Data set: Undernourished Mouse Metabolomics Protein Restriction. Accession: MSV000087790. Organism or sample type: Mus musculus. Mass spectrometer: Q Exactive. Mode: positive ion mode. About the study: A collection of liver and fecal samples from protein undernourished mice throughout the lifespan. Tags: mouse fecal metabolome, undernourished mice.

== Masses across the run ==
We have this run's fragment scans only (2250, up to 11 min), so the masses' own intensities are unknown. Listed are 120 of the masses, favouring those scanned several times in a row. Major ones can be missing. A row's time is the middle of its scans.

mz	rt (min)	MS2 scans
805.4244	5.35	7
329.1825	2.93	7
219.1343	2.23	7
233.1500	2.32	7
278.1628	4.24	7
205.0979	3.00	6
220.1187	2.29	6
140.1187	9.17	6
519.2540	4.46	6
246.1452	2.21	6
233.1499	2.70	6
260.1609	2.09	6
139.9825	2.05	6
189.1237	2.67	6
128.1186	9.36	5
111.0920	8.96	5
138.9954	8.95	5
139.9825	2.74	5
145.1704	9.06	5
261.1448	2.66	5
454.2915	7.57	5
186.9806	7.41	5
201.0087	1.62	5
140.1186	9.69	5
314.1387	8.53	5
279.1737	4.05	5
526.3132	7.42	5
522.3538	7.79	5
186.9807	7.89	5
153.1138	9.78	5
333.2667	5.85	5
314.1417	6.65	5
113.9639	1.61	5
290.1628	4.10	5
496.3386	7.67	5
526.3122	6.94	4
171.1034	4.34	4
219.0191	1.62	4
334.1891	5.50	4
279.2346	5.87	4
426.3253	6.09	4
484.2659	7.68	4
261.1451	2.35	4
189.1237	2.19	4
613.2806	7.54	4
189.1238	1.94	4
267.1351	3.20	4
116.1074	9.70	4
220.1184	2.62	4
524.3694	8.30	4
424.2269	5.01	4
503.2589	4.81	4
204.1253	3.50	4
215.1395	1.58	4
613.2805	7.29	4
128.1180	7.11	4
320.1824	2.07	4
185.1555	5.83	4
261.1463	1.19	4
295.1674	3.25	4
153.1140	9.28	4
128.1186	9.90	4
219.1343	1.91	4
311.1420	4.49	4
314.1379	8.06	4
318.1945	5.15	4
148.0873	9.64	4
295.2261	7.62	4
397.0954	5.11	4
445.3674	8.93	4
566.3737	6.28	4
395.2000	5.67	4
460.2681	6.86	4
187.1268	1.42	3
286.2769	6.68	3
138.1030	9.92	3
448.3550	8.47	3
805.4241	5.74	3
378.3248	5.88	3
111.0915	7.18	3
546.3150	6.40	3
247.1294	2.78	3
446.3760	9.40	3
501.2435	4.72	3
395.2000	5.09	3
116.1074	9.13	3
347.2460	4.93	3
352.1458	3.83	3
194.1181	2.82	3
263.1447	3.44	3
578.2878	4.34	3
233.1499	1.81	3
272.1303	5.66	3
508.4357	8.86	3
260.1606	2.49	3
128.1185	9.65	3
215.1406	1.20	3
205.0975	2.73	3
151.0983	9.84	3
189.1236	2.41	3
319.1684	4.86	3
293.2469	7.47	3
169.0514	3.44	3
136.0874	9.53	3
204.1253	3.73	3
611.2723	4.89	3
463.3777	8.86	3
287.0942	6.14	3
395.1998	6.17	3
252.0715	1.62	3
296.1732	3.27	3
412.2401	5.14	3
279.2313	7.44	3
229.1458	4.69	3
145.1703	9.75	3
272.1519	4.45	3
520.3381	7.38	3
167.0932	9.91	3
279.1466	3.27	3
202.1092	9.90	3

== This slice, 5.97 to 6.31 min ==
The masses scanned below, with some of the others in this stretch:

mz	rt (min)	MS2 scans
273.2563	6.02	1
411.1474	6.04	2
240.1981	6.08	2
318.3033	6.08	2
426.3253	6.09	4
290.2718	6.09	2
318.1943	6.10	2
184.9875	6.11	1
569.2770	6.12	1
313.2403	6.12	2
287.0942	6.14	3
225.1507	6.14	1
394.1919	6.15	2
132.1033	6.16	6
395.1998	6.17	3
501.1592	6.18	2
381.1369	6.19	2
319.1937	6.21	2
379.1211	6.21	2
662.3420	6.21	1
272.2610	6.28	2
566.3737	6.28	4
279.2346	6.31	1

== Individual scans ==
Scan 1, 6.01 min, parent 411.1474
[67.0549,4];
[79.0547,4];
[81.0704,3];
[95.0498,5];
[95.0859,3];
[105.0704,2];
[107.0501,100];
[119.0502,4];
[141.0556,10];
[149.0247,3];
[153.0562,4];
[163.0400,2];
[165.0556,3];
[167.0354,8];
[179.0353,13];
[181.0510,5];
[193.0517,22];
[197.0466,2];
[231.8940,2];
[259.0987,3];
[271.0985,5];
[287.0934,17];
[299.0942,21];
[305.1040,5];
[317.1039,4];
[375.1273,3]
Ion C23H23O7+, likely [M+H]+ of C23H22O7; structure open.
Peaks: 95.0498 C6H7O+; 107.0501 C7H7O+; 141.0556 C7H9O3+; 167.0354 C8H7O4+; 179.0353 C9H7O4+; 181.0510 C9H9O4+; 193.0517 C10H9O4+; 271.0985 C16H15O4+; 287.0934 C16H15O5+; 299.0942 C17H15O5+; 305.1040 C16H17O6+; 317.1039 C17H17O6+ loss of C6H6O

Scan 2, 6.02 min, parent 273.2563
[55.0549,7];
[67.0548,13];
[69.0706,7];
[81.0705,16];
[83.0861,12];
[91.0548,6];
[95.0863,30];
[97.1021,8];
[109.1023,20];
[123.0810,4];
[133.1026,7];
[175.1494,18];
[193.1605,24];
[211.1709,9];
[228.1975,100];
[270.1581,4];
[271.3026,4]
Best ion formula, uncertain: C15H33N2O2+. This scan alone may not settle the call.
Peaks: 55.0549 C4H7+; 67.0548 C5H7+; 69.0706 C5H9+; 81.0705 C6H9+; 83.0861 C6H11+; 91.0548 C7H7+; 95.0863 C7H11+; 97.1021 C7H13+; 109.1023 C8H13+; 133.1026 C10H13+; 228.1975 C13H26NO2+ loss of C2H7N

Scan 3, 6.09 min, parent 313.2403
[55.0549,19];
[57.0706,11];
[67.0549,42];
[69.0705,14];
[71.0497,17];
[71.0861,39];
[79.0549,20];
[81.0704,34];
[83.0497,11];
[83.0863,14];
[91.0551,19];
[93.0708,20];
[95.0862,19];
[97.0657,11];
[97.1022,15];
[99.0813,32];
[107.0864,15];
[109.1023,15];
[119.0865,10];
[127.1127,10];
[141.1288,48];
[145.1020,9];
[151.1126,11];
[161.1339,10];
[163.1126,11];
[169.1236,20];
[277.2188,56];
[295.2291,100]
Best ion formula, uncertain: C18H33O4+. This scan alone may not settle the call.
Peaks: 55.0549 C4H7+; 57.0706 C4H9+; 67.0549 C5H7+; 69.0705 C5H9+; 71.0497 C4H7O+; 71.0861 C5H11+; 79.0549 C6H7+; 81.0704 C6H9+; 83.0497 C5H7O+; 83.0863 C6H11+; 91.0551 C7H7+; 93.0708 C7H9+; 95.0862 C7H11+; 97.0657 C6H9O+; 97.1022 C7H13+; 99.0813 C6H11O+; 107.0864 C8H11+; 109.1023 C8H13+; 119.0865 C9H11+; 127.1127 C8H15O+; 141.1288 C9H17O+; 145.1020 C11H13+; 151.1126 C10H15O+; 161.1339 C12H17+; 163.1126 C11H15O+; 169.1236 C10H17O2+; 277.2188 C18H29O2+ loss of 2 H2O; 295.2291 C18H31O3+ loss of H2O
Candidates for C18H32O4 [M+H]+, with the chance of each: CCCCCC(=O)CCCC(=O)CCCCCCCC(=O)O (in silico) (0.06); none of these (0.94)

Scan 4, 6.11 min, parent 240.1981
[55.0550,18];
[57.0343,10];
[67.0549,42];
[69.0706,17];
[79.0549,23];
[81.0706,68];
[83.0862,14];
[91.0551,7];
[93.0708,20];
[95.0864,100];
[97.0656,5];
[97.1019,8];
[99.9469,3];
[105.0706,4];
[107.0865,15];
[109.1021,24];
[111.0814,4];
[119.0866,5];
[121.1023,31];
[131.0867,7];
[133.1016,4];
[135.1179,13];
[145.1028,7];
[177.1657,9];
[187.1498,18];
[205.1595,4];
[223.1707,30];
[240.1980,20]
Best ion formula, uncertain: C14H26NO2+. This scan alone may not settle the call.
Peaks: 55.0550 C4H7+; 57.0343 C3H5O+; 67.0549 C5H7+; 69.0706 C5H9+; 79.0549 C6H7+; 81.0706 C6H9+; 83.0862 C6H11+; 91.0551 C7H7+; 93.0708 C7H9+; 95.0864 C7H11+; 97.0656 C6H9O+; 97.1019 C7H13+; 107.0865 C8H11+; 109.1021 C8H13+; 119.0866 C9H11+; 121.1023 C9H13+; 131.0867 C10H11+; 135.1179 C10H15+; 145.1028 C11H13+; 177.1657 C13H21+ loss of CH5NO2; 187.1498 C14H19+ loss of 2 H2O + NH3; 205.1595 C14H21O+ loss of H2O + NH3; 223.1707 C14H23O2+ loss of NH3; 240.1980 precursor

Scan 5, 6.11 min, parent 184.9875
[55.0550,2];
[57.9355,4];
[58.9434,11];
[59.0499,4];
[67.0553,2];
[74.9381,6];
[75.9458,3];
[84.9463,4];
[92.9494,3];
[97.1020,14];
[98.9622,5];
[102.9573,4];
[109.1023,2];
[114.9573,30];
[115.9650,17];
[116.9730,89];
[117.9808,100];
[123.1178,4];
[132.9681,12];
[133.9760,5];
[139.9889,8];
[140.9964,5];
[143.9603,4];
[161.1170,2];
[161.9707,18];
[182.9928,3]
Reads as inorganic or metal-containing ion.

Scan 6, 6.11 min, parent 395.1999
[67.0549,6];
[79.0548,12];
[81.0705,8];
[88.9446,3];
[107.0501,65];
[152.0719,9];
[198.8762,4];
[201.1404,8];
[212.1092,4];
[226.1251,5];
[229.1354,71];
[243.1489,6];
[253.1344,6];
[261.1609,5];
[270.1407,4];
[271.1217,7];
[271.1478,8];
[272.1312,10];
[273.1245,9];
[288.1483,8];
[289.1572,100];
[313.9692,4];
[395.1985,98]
Best ion formula, uncertain: C20H31N2O4S+.
Peaks: 67.0549 C5H7+; 79.0548 C6H7+; 81.0705 C6H9+; 107.0501 C7H7O+; 152.0719 C8H10NO2+; 243.1489 C15H19N2O+; 395.1985 precursor

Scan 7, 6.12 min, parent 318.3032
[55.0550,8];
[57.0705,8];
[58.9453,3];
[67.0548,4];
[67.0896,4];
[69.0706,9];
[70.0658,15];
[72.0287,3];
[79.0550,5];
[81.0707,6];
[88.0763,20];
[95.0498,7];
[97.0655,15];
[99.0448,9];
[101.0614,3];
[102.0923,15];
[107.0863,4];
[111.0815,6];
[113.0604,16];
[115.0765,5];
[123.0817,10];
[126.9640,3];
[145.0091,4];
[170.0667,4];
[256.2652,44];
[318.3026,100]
Best ion formula, uncertain: C18H40NO3+.
Peaks: 55.0550 C4H7+; 57.0705 C4H9+; 67.0548 C5H7+; 69.0706 C5H9+; 70.0658 C4H8N+; 79.0550 C6H7+; 81.0707 C6H9+; 88.0763 C4H10NO+; 95.0498 C6H7O+; 97.0655 C6H9O+; 99.0448 C5H7O2+; 101.0614 C5H9O2+; 102.0923 C5H12NO+; 107.0863 C8H11+; 111.0815 C7H11O+; 113.0604 C6H9O2+; 115.0765 C6H11O2+; 123.0817 C8H11O+; 256.2652 C16H34NO+ loss of C2H6O2; 318.3026 precursor

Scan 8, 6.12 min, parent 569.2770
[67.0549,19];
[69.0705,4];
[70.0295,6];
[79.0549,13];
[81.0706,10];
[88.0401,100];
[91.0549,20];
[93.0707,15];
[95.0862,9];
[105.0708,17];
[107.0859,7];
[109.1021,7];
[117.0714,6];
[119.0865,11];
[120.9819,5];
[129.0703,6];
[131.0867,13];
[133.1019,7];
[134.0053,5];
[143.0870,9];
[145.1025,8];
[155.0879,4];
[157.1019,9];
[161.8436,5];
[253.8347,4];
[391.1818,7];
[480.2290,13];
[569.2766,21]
Ion C28H45N2O6S2+, likely [M+H]+ of C28H44N2O6S2; structure open. This scan alone may not settle the call.
Peaks: 67.0549 C5H7+; 69.0705 C5H9+; 70.0295 C3H4NO+; 79.0549 C6H7+; 81.0706 C6H9+; 88.0401 C3H6NO2+; 91.0549 C7H7+; 93.0707 C7H9+; 95.0862 C7H11+; 105.0708 C8H9+; 107.0859 C8H11+; 109.1021 C8H13+; 117.0714 C9H9+; 119.0865 C9H11+; 129.0703 C10H9+; 131.0867 C10H11+; 133.1019 C10H13+; 134.0053 C7H4NS+; 143.0870 C11H11+; 145.1025 C11H13+; 155.0879 C9H15S+; 157.1019 C12H13+; 569.2766 precursor

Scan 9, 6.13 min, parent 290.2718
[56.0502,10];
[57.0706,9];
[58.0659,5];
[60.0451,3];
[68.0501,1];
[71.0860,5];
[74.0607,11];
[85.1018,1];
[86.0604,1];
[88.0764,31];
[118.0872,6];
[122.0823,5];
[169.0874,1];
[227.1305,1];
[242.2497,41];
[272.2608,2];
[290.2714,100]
Ion C16H36NO3+, likely [M+H]+ of C16H35NO3; structure open. This scan alone may not settle the call.
Peaks: 56.0502 C3H6N+; 57.0706 C4H9+; 58.0659 C3H8N+; 60.0451 C2H6NO+; 71.0860 C5H11+; 74.0607 C3H8NO+; 88.0764 C4H10NO+; 118.0872 C5H12NO2+; 122.0823 C4H12NO3+; 242.2497 C15H32NO+ loss of CH4O2; 272.2608 C16H34NO2+ loss of H2O; 290.2714 precursor
Candidates for C16H35NO3 [M+H]+, with the chance of each: N,N-bis(2-hydroxyethyl)dodecan-1-amine oxide, CCCCCCCCCCCC[N+]([O-])(CCO)CCO (0.40); none of these (0.60)

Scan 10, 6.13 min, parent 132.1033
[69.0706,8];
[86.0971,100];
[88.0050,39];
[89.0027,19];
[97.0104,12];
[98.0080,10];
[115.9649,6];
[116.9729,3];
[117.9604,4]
Best ion formula, uncertain: C6H14NO2+. This scan alone may not settle the call.
Peaks: 69.0706 C5H9+ loss of CH5NO2; 86.0971 C5H12N+ loss of CH2O2
Candidates for C6H13NO2 [M+H]+, with the chance of each: Leucine, CC(C)CC(N)C(=O)O (0.07); Isoleucine, CCC(C)C(N)C(=O)O (0.03); none of these (0.90)

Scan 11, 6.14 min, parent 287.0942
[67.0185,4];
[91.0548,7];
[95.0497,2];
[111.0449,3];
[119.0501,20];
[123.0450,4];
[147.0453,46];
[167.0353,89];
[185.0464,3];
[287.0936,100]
Best ion formula, uncertain: C16H15O5+. Possibly formed in the source.
Peaks: 67.0185 C4H3O+; 91.0548 C7H7+; 119.0501 C8H7O+; 147.0453 C9H7O2+; 167.0353 C8H7O4+; 287.0936 precursor

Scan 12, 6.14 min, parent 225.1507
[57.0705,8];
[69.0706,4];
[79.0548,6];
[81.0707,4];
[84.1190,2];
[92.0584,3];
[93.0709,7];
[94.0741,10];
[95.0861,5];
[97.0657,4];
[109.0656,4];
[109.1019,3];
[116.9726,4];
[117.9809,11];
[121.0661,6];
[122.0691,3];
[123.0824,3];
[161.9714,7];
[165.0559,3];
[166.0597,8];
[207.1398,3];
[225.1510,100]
Best ion formula, uncertain: C13H21O3+. This scan alone may not settle the call.
Peaks: 57.0705 C4H9+; 69.0706 C5H9+; 79.0548 C6H7+; 81.0707 C6H9+; 93.0709 C7H9+; 95.0861 C7H11+; 97.0657 C6H9O+; 109.0656 C7H9O+; 109.1019 C8H13+; 121.0661 C8H9O+; 123.0824 C8H11O+; 207.1398 C13H19O2+ loss of H2O; 225.1510 precursor

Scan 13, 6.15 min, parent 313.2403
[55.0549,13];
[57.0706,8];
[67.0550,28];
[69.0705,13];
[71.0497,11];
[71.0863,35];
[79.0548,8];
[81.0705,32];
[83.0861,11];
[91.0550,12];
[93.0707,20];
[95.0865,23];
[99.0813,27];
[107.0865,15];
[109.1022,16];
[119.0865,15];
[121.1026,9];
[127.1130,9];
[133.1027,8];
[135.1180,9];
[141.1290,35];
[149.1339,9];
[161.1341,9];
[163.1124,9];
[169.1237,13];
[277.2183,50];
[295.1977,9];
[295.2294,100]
Best ion formula, uncertain: C18H33O4+. This scan alone may not settle the call.
Peaks: 55.0549 C4H7+; 57.0706 C4H9+; 67.0550 C5H7+; 69.0705 C5H9+; 71.0497 C4H7O+; 71.0863 C5H11+; 79.0548 C6H7+; 81.0705 C6H9+; 83.0861 C6H11+; 91.0550 C7H7+; 93.0707 C7H9+; 95.0865 C7H11+; 99.0813 C6H11O+; 107.0865 C8H11+; 109.1022 C8H13+; 119.0865 C9H11+; 121.1026 C9H13+; 127.1130 C8H15O+; 133.1027 C10H13+; 135.1180 C10H15+; 141.1290 C9H17O+; 149.1339 C11H17+; 161.1341 C12H17+; 163.1124 C11H15O+; 169.1237 C10H17O2+; 277.2183 C18H29O2+ loss of 2 H2O; 295.2294 C18H31O3+ loss of H2O
Candidates for C18H32O4 [M+H]+, with the chance of each: CCCCCC(=O)CCCC(=O)CCCCCCCC(=O)O (in silico) (0.06); none of these (0.94)

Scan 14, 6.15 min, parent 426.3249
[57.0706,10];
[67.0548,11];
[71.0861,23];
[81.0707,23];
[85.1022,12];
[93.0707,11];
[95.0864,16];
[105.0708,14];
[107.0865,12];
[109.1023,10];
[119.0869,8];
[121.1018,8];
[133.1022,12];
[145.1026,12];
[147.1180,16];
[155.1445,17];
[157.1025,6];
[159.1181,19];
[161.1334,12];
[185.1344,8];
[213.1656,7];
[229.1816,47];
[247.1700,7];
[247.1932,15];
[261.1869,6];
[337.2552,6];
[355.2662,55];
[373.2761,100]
Ion C24H44NO5+, likely [M+NH4]+ of C24H40O5; structure open. Class: Steroids and steroid derivatives. This scan alone may not settle the call.
Peaks: 57.0706 C4H9+; 67.0548 C5H7+; 71.0861 C5H11+; 81.0707 C6H9+; 85.1022 C6H13+; 93.0707 C7H9+; 95.0864 C7H11+; 105.0708 C8H9+; 107.0865 C8H11+; 109.1023 C8H13+; 119.0869 C9H11+; 121.1018 C9H13+; 133.1022 C10H13+; 145.1026 C11H13+; 147.1180 C11H15+; 155.1445 C10H19O+; 157.1025 C12H13+; 159.1181 C12H15+; 161.1334 C12H17+; 185.1344 C14H17+; 213.1656 C16H21+; 229.1816 C13H25O3+; 337.2552 C24H33O+; 355.2662 C24H35O2+; 373.2761 C24H37O3+ loss of 2 H2O + NH3

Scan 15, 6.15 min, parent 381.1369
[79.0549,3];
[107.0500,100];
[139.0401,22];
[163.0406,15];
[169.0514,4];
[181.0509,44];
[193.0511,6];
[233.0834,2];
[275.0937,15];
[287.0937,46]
Ion C22H21O6+, likely [M+H]+ of C22H20O6; structure open. This scan alone may not settle the call.
Peaks: 107.0500 C7H7O+; 139.0401 C7H7O3+; 163.0406 C9H7O3+; 181.0509 C9H9O4+; 193.0511 C10H9O4+; 275.0937 C15H15O5+; 287.0937 C16H15O5+ loss of C6H6O
Candidates for C22H20O6 [M+H]+, with the chance of each: O=C(CCc1ccc(O)cc1)c1c(O)cc(O)c(Cc2ccccc2O)c1O (in silico) (0.13); CC(=O)c1c(O)c(Cc2ccccc2O)c(O)c(Cc2ccccc2O)c1O (0.03); none of these (0.84)

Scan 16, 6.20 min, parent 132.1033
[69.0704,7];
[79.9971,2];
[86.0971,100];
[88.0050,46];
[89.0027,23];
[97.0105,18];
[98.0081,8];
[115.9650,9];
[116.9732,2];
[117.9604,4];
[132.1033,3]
Best ion formula, uncertain: C6H14NO2+. This scan alone may not settle the call.
Peaks: 69.0704 C5H9+ loss of CH5NO2; 86.0971 C5H12N+ loss of CH2O2; 132.1033 precursor
Candidates for C6H13NO2 [M+H]+, with the chance of each: Leucine, CC(C)CC(N)C(=O)O (0.08); Isoleucine, CCC(C)C(N)C(=O)O (0.04); Norleucine, CCCCC(N)C(=O)O (0.03); none of these (0.85)

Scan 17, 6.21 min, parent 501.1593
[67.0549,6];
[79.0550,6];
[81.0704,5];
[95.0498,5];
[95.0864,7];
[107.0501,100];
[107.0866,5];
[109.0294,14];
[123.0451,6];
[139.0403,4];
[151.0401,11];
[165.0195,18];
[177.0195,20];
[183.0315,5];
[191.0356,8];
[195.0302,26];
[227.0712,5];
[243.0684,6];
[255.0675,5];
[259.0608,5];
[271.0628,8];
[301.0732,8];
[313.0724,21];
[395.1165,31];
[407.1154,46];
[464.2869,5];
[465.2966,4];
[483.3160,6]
Ion C29H25O8+, likely [M+H]+ of C29H24O8; structure open. This scan alone may not settle the call.
Peaks: 67.0549 C5H7+; 79.0550 C6H7+; 81.0704 C6H9+; 95.0498 C6H7O+; 95.0864 C7H11+; 107.0501 C7H7O+; 107.0866 C8H11+; 109.0294 C6H5O2+; 123.0451 C7H7O2+; 139.0403 C7H7O3+; 151.0401 C8H7O3+; 165.0195 C8H5O4+; 177.0195 C9H5O4+; 191.0356 C10H7O4+; 195.0302 C9H7O5+; 227.0712 C14H11O3+; 243.0684 C14H11O4+; 255.0675 C15H11O4+; 259.0608 C14H11O5+; 271.0628 C15H11O5+; 301.0732 C16H13O6+; 313.0724 C17H13O6+; 395.1165 C22H19O7+; 407.1154 C23H19O7+ loss of C6H6O
Candidates for C29H24O8 [M+H]+, with the chance of each: gericudranin D, O=C1c2c(O)c(Cc3ccc(O)cc3)c(O)c(Cc3ccc(O)cc3)c2OC(c2ccc(O)cc2)C1O (0.11); none of these (0.89)

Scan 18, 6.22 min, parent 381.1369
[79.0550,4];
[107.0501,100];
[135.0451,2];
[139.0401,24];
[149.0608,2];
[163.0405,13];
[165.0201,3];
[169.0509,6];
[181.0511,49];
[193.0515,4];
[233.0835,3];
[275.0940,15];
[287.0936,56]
Ion C22H21O6+, likely [M+H]+ of C22H20O6; structure open. This scan alone may not settle the call.
Peaks: 79.0550 C6H7+; 107.0501 C7H7O+; 139.0401 C7H7O3+; 163.0405 C9H7O3+; 169.0509 C8H9O4+; 181.0511 C9H9O4+; 193.0515 C10H9O4+; 275.0940 C15H15O5+; 287.0936 C16H15O5+ loss of C6H6O
Candidates for C22H20O6 [M+H]+, with the chance of each: O=C(CCc1ccc(O)cc1)c1c(O)cc(O)c(Cc2ccccc2O)c1O (in silico) (0.14); CC(=O)c1c(O)c(Cc2ccccc2O)c(O)c(Cc2ccccc2O)c1O (0.03); none of these (0.83)

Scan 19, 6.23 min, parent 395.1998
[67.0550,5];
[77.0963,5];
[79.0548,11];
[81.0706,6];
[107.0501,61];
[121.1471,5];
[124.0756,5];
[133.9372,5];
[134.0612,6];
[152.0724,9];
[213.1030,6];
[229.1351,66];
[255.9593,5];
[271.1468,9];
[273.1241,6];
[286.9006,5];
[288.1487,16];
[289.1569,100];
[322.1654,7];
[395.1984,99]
Best ion formula, uncertain: C20H31N2O4S+. This scan alone may not settle the call.
Peaks: 67.0550 C5H7+; 79.0548 C6H7+; 81.0706 C6H9+; 107.0501 C7H7O+; 124.0756 C7H10NO+; 134.0612 C8H8NO+; 213.1030 C13H13N2O+; 395.1984 precursor

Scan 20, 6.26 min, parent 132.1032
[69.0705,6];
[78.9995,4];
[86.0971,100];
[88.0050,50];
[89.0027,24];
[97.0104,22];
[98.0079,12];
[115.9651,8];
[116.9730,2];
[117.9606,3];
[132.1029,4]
Best ion formula, uncertain: C6H14NO2+. This scan alone may not settle the call. Much of the strong signal is not assigned to this ion.

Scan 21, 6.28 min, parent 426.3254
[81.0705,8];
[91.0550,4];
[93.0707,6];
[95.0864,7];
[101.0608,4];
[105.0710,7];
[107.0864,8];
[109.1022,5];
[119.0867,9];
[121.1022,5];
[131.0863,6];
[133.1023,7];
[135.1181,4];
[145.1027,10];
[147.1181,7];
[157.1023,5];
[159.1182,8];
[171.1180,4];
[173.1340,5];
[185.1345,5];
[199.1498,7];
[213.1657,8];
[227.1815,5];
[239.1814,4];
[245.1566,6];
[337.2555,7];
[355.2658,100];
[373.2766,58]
Likely cholic acid, CC(CCC(=O)O)C1CCC2C3C(O)CC4CC(O)CCC4(C)C3CC(O)C12C or a close isomer (C24H40O5, [M+NH4]+). This scan alone may not settle the call.
Peaks: 81.0705 C6H9+; 91.0550 C7H7+; 93.0707 C7H9+; 95.0864 C7H11+; 101.0608 C5H9O2+; 105.0710 C8H9+; 107.0864 C8H11+; 109.1022 C8H13+; 119.0867 C9H11+; 121.1022 C9H13+; 131.0863 C10H11+; 133.1023 C10H13+; 145.1027 C11H13+; 147.1181 C11H15+; 157.1023 C12H13+; 159.1182 C12H15+; 173.1340 C13H17+; 185.1345 C14H17+; 199.1498 C15H19+; 213.1657 C16H21+; 227.1815 C17H23+; 337.2555 C24H33O+; 355.2658 C24H35O2+; 373.2766 C24H37O3+ loss of 2 H2O + NH3
Candidates for C24H40O5 [M+NH4]+, with the chance of each: cholic acid, CC(CCC(=O)O)C1CCC2C3C(O)CC4CC(O)CCC4(C)C3CC(O)C12C (0.46); Muricholic acid, CC(CCC(=O)O)C1CCC2C3C(O)C(O)C4CC(O)CCC4(C)C3CCC12C (0.06); none of these (0.48)

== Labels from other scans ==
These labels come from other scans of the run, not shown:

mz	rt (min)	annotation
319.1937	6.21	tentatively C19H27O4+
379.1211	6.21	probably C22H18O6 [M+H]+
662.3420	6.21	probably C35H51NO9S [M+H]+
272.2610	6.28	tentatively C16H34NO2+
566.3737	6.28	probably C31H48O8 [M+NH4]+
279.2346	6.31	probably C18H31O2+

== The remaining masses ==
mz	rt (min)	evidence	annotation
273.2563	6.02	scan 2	tentatively C15H33N2O2+
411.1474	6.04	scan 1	probably C23H22O7 [M+H]+
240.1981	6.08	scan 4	tentatively C14H26NO2+
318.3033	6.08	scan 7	tentatively C18H40NO3+
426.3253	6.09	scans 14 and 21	likely cholic acid or an isomer, C24H40O5 [M+NH4]+
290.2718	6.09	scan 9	probably C16H35NO3 [M+H]+
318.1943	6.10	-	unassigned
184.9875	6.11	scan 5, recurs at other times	probably an inorganic or metal-containing ion (perhaps background, or a peak's tail)
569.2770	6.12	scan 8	probably C28H44N2O6S2 [M+H]+
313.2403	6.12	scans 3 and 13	tentatively C18H33O4+
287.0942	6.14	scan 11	tentatively C16H15O5+
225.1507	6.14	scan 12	tentatively C13H21O3+
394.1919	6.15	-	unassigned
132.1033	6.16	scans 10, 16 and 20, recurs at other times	tentatively C6H14NO2+ (perhaps background, or a peak's tail)
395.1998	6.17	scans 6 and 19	tentatively C20H31N2O4S+
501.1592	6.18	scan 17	probably C29H24O8 [M+H]+
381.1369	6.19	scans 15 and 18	probably C22H20O6 [M+H]+